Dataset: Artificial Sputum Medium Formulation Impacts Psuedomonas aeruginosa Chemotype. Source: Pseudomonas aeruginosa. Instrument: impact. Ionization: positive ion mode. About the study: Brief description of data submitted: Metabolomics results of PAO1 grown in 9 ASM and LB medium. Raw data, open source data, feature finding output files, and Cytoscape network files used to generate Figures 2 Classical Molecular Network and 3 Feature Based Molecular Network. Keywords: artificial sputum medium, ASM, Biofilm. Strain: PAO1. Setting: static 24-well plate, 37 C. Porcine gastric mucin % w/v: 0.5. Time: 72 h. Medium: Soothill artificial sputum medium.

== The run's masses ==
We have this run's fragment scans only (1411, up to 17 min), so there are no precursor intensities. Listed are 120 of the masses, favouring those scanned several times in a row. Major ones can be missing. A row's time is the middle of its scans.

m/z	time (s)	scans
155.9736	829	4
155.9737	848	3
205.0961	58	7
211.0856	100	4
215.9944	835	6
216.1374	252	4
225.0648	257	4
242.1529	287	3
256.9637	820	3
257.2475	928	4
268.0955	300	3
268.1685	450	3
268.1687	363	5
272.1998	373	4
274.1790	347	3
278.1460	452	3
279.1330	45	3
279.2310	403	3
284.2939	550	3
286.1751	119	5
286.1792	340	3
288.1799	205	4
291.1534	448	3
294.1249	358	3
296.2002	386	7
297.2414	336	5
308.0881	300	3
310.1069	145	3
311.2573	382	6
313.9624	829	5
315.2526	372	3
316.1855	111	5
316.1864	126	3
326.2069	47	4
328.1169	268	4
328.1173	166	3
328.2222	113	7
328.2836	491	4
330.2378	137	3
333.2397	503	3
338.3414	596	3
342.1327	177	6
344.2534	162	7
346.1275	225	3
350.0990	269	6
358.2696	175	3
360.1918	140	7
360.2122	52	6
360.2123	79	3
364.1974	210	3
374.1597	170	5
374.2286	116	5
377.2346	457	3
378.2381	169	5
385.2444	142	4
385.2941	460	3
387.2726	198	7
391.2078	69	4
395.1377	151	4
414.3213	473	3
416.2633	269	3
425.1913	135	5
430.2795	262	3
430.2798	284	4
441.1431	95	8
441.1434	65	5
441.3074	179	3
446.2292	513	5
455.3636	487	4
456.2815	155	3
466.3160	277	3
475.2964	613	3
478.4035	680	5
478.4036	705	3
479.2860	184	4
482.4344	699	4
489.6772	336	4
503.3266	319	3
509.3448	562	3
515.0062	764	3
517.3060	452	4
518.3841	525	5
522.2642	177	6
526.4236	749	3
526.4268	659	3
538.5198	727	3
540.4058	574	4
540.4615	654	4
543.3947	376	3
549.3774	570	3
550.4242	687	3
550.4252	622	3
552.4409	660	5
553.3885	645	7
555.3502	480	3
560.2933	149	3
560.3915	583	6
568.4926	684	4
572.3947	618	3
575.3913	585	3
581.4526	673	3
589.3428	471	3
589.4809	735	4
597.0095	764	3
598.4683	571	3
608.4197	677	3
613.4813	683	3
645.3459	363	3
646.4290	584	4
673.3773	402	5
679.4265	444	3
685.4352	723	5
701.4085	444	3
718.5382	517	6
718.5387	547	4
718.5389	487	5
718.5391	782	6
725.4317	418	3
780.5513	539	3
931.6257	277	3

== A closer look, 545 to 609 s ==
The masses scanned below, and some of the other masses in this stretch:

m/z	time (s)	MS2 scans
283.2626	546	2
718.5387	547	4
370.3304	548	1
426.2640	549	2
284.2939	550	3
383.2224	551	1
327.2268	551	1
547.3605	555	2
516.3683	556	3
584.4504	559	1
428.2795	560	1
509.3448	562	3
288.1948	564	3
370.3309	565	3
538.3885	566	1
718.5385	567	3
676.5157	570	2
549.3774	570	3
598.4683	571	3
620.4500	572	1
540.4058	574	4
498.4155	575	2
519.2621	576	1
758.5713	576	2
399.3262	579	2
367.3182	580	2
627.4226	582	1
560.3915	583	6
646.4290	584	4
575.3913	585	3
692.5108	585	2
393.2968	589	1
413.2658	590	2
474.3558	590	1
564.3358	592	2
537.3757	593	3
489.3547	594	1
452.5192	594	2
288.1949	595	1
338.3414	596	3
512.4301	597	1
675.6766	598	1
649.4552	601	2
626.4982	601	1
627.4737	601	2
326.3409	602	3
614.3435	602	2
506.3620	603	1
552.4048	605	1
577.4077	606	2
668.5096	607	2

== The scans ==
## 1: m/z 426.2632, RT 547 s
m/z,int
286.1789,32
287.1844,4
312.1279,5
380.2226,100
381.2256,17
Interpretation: Precursor loses C2H6O to 380.2226. Peaks explained: 380.2226 C24H30NO3+, 286.1789 C18H24NO2+. Tentative composition C26H36NO4+. Confidence 0.68.

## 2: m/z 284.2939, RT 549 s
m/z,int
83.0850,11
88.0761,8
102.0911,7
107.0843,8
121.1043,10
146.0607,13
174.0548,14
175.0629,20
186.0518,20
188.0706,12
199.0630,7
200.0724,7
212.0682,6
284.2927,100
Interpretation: Tentative composition C18H38NO+.

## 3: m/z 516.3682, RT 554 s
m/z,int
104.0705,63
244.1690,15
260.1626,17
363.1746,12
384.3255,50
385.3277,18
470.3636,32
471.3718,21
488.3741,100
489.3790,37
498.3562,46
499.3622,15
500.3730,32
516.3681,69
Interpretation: Precursor ion composition C31H50NO5+; no structure assigned.

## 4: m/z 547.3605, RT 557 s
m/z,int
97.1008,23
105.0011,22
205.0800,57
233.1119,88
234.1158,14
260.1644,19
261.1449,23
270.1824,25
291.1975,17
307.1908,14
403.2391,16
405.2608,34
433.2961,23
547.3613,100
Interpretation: Low-mass fragments fit 97.1008 C7H13+. Formula: undetermined. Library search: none.

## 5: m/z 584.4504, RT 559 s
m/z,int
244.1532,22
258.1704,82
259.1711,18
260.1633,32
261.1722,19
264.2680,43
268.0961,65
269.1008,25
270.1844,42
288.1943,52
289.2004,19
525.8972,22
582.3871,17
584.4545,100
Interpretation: Formula: undetermined. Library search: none.

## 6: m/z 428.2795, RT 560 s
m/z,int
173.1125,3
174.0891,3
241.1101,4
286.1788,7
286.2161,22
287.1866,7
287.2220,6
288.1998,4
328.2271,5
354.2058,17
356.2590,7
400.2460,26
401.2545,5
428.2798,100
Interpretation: Precursor loses C2H4 to 400.2460. Tentative composition C26H38NO4+. Confidence 0.53.

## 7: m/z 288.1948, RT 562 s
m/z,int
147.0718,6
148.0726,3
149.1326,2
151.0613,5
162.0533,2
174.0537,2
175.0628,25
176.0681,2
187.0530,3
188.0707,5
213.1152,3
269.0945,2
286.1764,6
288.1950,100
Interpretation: Assigned ions: 188.0707 C11H10NO2+, 174.0537 C10H8NO2+, 162.0533 C9H8NO2+, 149.1326 C11H17+. The ion is C18H26NO2+. Confidence 0.96. Likely class: Quinolines and derivatives.

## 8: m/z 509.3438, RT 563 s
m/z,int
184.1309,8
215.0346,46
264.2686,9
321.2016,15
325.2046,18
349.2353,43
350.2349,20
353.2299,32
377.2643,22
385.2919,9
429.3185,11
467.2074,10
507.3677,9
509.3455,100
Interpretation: Formula: undetermined. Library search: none.

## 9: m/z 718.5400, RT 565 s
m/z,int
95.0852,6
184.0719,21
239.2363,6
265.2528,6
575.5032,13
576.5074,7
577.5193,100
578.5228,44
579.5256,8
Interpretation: The ion is C39H77NO8P+. Confidence 1.00. Likely class: Glycerophospholipids.

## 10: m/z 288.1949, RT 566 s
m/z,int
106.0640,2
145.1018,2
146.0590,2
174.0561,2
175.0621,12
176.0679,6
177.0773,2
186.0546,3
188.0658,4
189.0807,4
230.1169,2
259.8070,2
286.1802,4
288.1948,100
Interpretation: The ion is C18H26NO2+.

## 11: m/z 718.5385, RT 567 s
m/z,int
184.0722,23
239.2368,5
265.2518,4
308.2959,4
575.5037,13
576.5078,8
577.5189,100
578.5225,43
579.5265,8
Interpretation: The ion is C39H77NO8P+. Confidence 0.99. Likely class: Glycerophospholipids.

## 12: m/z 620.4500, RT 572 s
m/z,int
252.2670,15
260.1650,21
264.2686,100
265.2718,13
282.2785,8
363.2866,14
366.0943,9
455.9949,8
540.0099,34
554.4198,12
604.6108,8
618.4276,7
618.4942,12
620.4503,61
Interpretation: Tentative composition C36H62NO7+. Confidence 0.53.

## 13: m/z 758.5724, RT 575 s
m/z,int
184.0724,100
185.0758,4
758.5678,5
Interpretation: Lipid PC 34:2 (C42H80NO8P, [M+H]+); chains and positions are not fixed. Confidence 0.97.

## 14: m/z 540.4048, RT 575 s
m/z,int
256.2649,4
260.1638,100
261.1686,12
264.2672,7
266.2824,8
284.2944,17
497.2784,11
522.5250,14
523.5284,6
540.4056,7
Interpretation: Candidate ion formulas, none certain: C27H58NO9+ 0.26. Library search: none.

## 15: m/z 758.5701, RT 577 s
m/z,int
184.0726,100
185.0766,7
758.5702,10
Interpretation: Lipid PC 34:2 (C42H80NO8P, [M+H]+); chains and positions are not fixed. Confidence 0.97.

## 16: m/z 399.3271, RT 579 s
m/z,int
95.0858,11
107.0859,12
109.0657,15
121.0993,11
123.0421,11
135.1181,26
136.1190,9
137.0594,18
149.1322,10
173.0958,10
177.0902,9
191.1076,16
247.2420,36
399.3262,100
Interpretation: Tentative composition C27H43O2+. Confidence 0.66.
Ranked candidates: Calcitriol, C=C1C(=CC=C2CCCC3(C)C2CCC3C(C)CCCC(C)(C)O)CC(O)CC1O as [M+H-H2O]+, p=0.10; CC(C)CCCC(C)C1CCC2C3CCC45OC4C(=O)C=CC5(C)C3CCC12C as [M+H]+, p=0.04; none of these, p=0.86

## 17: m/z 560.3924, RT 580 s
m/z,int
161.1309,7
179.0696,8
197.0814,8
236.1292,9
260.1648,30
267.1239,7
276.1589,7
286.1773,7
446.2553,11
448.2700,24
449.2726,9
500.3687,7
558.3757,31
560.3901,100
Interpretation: Precursor loses C2H4O2 to 500.3687. Tentative composition C33H54NO6+. This scan alone may not settle the call. Confidence 0.77.

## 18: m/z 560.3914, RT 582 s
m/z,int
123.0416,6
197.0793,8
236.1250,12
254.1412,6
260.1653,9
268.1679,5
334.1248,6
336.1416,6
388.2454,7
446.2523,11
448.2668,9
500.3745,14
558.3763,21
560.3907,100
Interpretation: Tentative composition C33H54NO6+. This scan alone may not settle the call. Confidence 0.75.

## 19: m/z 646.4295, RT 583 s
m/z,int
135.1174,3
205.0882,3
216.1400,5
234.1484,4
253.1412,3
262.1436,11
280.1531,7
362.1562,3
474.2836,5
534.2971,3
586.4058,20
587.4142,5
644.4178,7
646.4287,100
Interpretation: Precursor loses C2H4O2 to 586.4058. Tentative composition C35H61NNaO8+. Confidence 0.69.

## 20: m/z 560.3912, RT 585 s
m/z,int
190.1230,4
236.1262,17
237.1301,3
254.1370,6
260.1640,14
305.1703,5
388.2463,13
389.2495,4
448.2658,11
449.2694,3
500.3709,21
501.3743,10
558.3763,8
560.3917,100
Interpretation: Precursor loses C2H4O2 to 500.3709. Assigned product ions: 388.2463 C21H35NNaO4+, 260.1640 C16H22NO2+. Ion C31H55NNaO6+, likely [M+Na]+ of C31H55NO6; structure open. Confidence 0.82.

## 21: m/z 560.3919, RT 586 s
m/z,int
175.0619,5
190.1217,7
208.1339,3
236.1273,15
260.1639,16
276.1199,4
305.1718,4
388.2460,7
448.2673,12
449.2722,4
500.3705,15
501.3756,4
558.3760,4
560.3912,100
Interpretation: Precursor loses C2H4O2 to 500.3705. Ion C31H55NNaO6+, likely [M+Na]+ of C31H55NO6; structure open. This scan alone may not settle the call. Confidence 0.78.

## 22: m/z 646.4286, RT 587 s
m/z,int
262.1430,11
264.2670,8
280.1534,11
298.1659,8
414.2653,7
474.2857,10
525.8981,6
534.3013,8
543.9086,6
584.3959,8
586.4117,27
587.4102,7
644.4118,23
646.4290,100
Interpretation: Ion C35H61NNaO8+, likely [M+Na]+ of C35H61NO8; structure open. This scan alone may not settle the call. Confidence 0.72.

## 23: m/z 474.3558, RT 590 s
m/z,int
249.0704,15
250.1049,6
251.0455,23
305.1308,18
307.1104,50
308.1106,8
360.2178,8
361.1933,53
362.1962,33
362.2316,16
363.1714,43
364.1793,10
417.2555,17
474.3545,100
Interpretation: Tentative composition C29H48NO4+. This scan alone may not settle the call. Some main peaks are unassigned, so the spectrum may be mixed.

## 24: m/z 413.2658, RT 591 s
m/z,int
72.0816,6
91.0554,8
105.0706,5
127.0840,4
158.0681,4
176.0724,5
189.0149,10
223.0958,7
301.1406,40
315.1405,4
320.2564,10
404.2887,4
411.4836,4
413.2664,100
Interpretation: The ion is C24H38NaO4+. Confidence 0.99. Likely class: Benzene and substituted derivatives.
Ranked candidates for C24H38O4 [M+Na]+: Dioctyl Phthalate, CCCCCCCCOC(=O)c1ccccc1C(=O)OCCCCCCCC, p=0.26; Diisooctyl phthalate, CC(C)CCCCCOC(=O)c1ccccc1C(=O)OCCCCCC(C)C, p=0.08; none of these, p=0.66

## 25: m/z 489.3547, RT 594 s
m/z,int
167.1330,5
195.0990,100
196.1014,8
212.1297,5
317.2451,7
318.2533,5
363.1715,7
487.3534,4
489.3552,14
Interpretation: Tentative composition C30H49O5+. Some main peaks are unassigned, so the spectrum may be mixed.

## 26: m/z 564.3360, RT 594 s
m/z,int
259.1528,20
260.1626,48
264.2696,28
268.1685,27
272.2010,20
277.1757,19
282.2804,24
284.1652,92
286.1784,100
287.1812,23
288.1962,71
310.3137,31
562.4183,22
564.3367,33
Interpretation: Formula: undetermined. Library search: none.

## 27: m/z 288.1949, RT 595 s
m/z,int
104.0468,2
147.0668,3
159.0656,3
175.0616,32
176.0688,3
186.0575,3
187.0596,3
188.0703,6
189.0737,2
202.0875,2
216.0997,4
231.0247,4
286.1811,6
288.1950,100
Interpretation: Peaks explained: 216.0997 C13H14NO2+, 188.0703 C11H10NO2+, 176.0688 C10H10NO2+. The ion is C18H26NO2+. Confidence 1.00. Likely class: Quinolines and derivatives.

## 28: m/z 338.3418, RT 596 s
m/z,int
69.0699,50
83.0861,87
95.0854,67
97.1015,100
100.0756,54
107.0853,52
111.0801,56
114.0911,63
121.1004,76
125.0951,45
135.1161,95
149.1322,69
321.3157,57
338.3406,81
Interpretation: FA 22:1 amide, C22H43NO, [M+H]+ (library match). Belongs to fatty acid amide.

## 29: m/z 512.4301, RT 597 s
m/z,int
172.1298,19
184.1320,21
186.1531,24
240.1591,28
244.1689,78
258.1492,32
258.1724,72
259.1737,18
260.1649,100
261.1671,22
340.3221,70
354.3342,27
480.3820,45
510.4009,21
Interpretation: Formula: undetermined. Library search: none.

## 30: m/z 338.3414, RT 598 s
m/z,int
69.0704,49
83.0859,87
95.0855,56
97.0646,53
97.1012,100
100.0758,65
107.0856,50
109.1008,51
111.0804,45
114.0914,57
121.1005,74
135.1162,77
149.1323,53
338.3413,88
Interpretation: The ion is C22H44NO+. Confidence 1.00. Likely class: Fatty Acyls.

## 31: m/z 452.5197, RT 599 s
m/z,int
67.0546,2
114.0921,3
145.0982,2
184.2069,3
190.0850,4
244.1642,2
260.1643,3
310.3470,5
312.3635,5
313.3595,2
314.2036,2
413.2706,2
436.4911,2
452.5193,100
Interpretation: Assigned ions: 312.3635 C21H46N+, 310.3470 C21H44N+. Tentative composition C31H66N+.

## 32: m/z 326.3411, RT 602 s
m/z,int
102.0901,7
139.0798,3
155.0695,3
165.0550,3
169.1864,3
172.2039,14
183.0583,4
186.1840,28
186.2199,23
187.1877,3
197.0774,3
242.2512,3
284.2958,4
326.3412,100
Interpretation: Precursor loses C3H6 to 284.2958. Tentative composition C21H44NO+. This scan alone may not settle the call. Confidence 0.74.

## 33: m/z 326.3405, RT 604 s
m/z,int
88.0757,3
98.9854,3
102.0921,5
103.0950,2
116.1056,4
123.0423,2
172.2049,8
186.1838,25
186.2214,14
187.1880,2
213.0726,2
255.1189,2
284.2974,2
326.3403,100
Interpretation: Tentative composition C21H44NO+. This scan alone may not settle the call. Confidence 0.74.

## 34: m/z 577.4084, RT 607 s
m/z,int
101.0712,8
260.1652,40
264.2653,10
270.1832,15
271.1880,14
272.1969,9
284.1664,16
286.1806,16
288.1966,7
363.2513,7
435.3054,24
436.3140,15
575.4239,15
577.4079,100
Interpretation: Low-mass fragments fit 101.0712 C4H9N2O+. Formula: undetermined. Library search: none.

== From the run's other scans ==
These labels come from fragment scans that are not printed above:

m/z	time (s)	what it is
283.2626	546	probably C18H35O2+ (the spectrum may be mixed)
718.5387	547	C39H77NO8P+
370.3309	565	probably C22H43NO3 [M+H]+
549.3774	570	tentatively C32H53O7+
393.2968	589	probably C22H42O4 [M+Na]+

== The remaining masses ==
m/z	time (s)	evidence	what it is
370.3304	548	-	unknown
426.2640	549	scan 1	tentatively C26H36NO4+
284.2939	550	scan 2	tentatively C18H38NO+
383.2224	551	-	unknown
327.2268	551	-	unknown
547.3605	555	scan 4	unknown
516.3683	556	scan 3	C31H50NO5+
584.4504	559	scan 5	unknown
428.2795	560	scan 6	tentatively C26H38NO4+
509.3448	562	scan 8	unknown
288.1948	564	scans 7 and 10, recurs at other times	C18H26NO2+ (perhaps background, or a peak's tail)
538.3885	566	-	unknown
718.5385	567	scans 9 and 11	C39H77NO8P+
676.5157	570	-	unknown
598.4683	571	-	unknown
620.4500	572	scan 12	tentatively C36H62NO7+
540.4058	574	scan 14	unknown
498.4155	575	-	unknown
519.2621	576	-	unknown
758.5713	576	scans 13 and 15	PC 34:2, C42H80NO8P [M+H]+
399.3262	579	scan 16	tentatively C27H43O2+
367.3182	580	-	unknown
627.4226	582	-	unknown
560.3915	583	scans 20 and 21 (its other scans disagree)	probably C31H55NO6 [M+Na]+
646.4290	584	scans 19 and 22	probably C35H61NO8 [M+Na]+
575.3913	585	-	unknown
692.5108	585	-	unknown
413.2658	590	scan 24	C24H38NaO4+
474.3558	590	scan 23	tentatively C29H48NO4+ (the spectrum may be mixed)
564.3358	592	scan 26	unknown
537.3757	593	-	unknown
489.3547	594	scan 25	tentatively C30H49O5+ (the spectrum may be mixed)
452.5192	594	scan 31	tentatively C31H66N+
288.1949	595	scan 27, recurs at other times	C18H26NO2+ (perhaps background, or a peak's tail)
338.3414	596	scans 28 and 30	putatively FA 22:1 amide, C22H43NO [M+H]+, usually a lab contaminant
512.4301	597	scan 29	unknown
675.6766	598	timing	probably [2M+H]+ of the molecule that gives 338.3414 (putatively FA 22:1 amide), usually a lab contaminant
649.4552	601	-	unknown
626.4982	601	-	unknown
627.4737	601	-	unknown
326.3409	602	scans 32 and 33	tentatively C21H44NO+
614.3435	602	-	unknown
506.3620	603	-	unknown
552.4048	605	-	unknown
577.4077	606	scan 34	unknown
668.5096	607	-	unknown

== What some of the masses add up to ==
- At 596 s, 2 masses probably come from one molecule, putatively FA 22:1 amide (C22H43NO), usually a lab contaminant: 338.3414 [M+H]+ and 675.6766 [2M+H]+.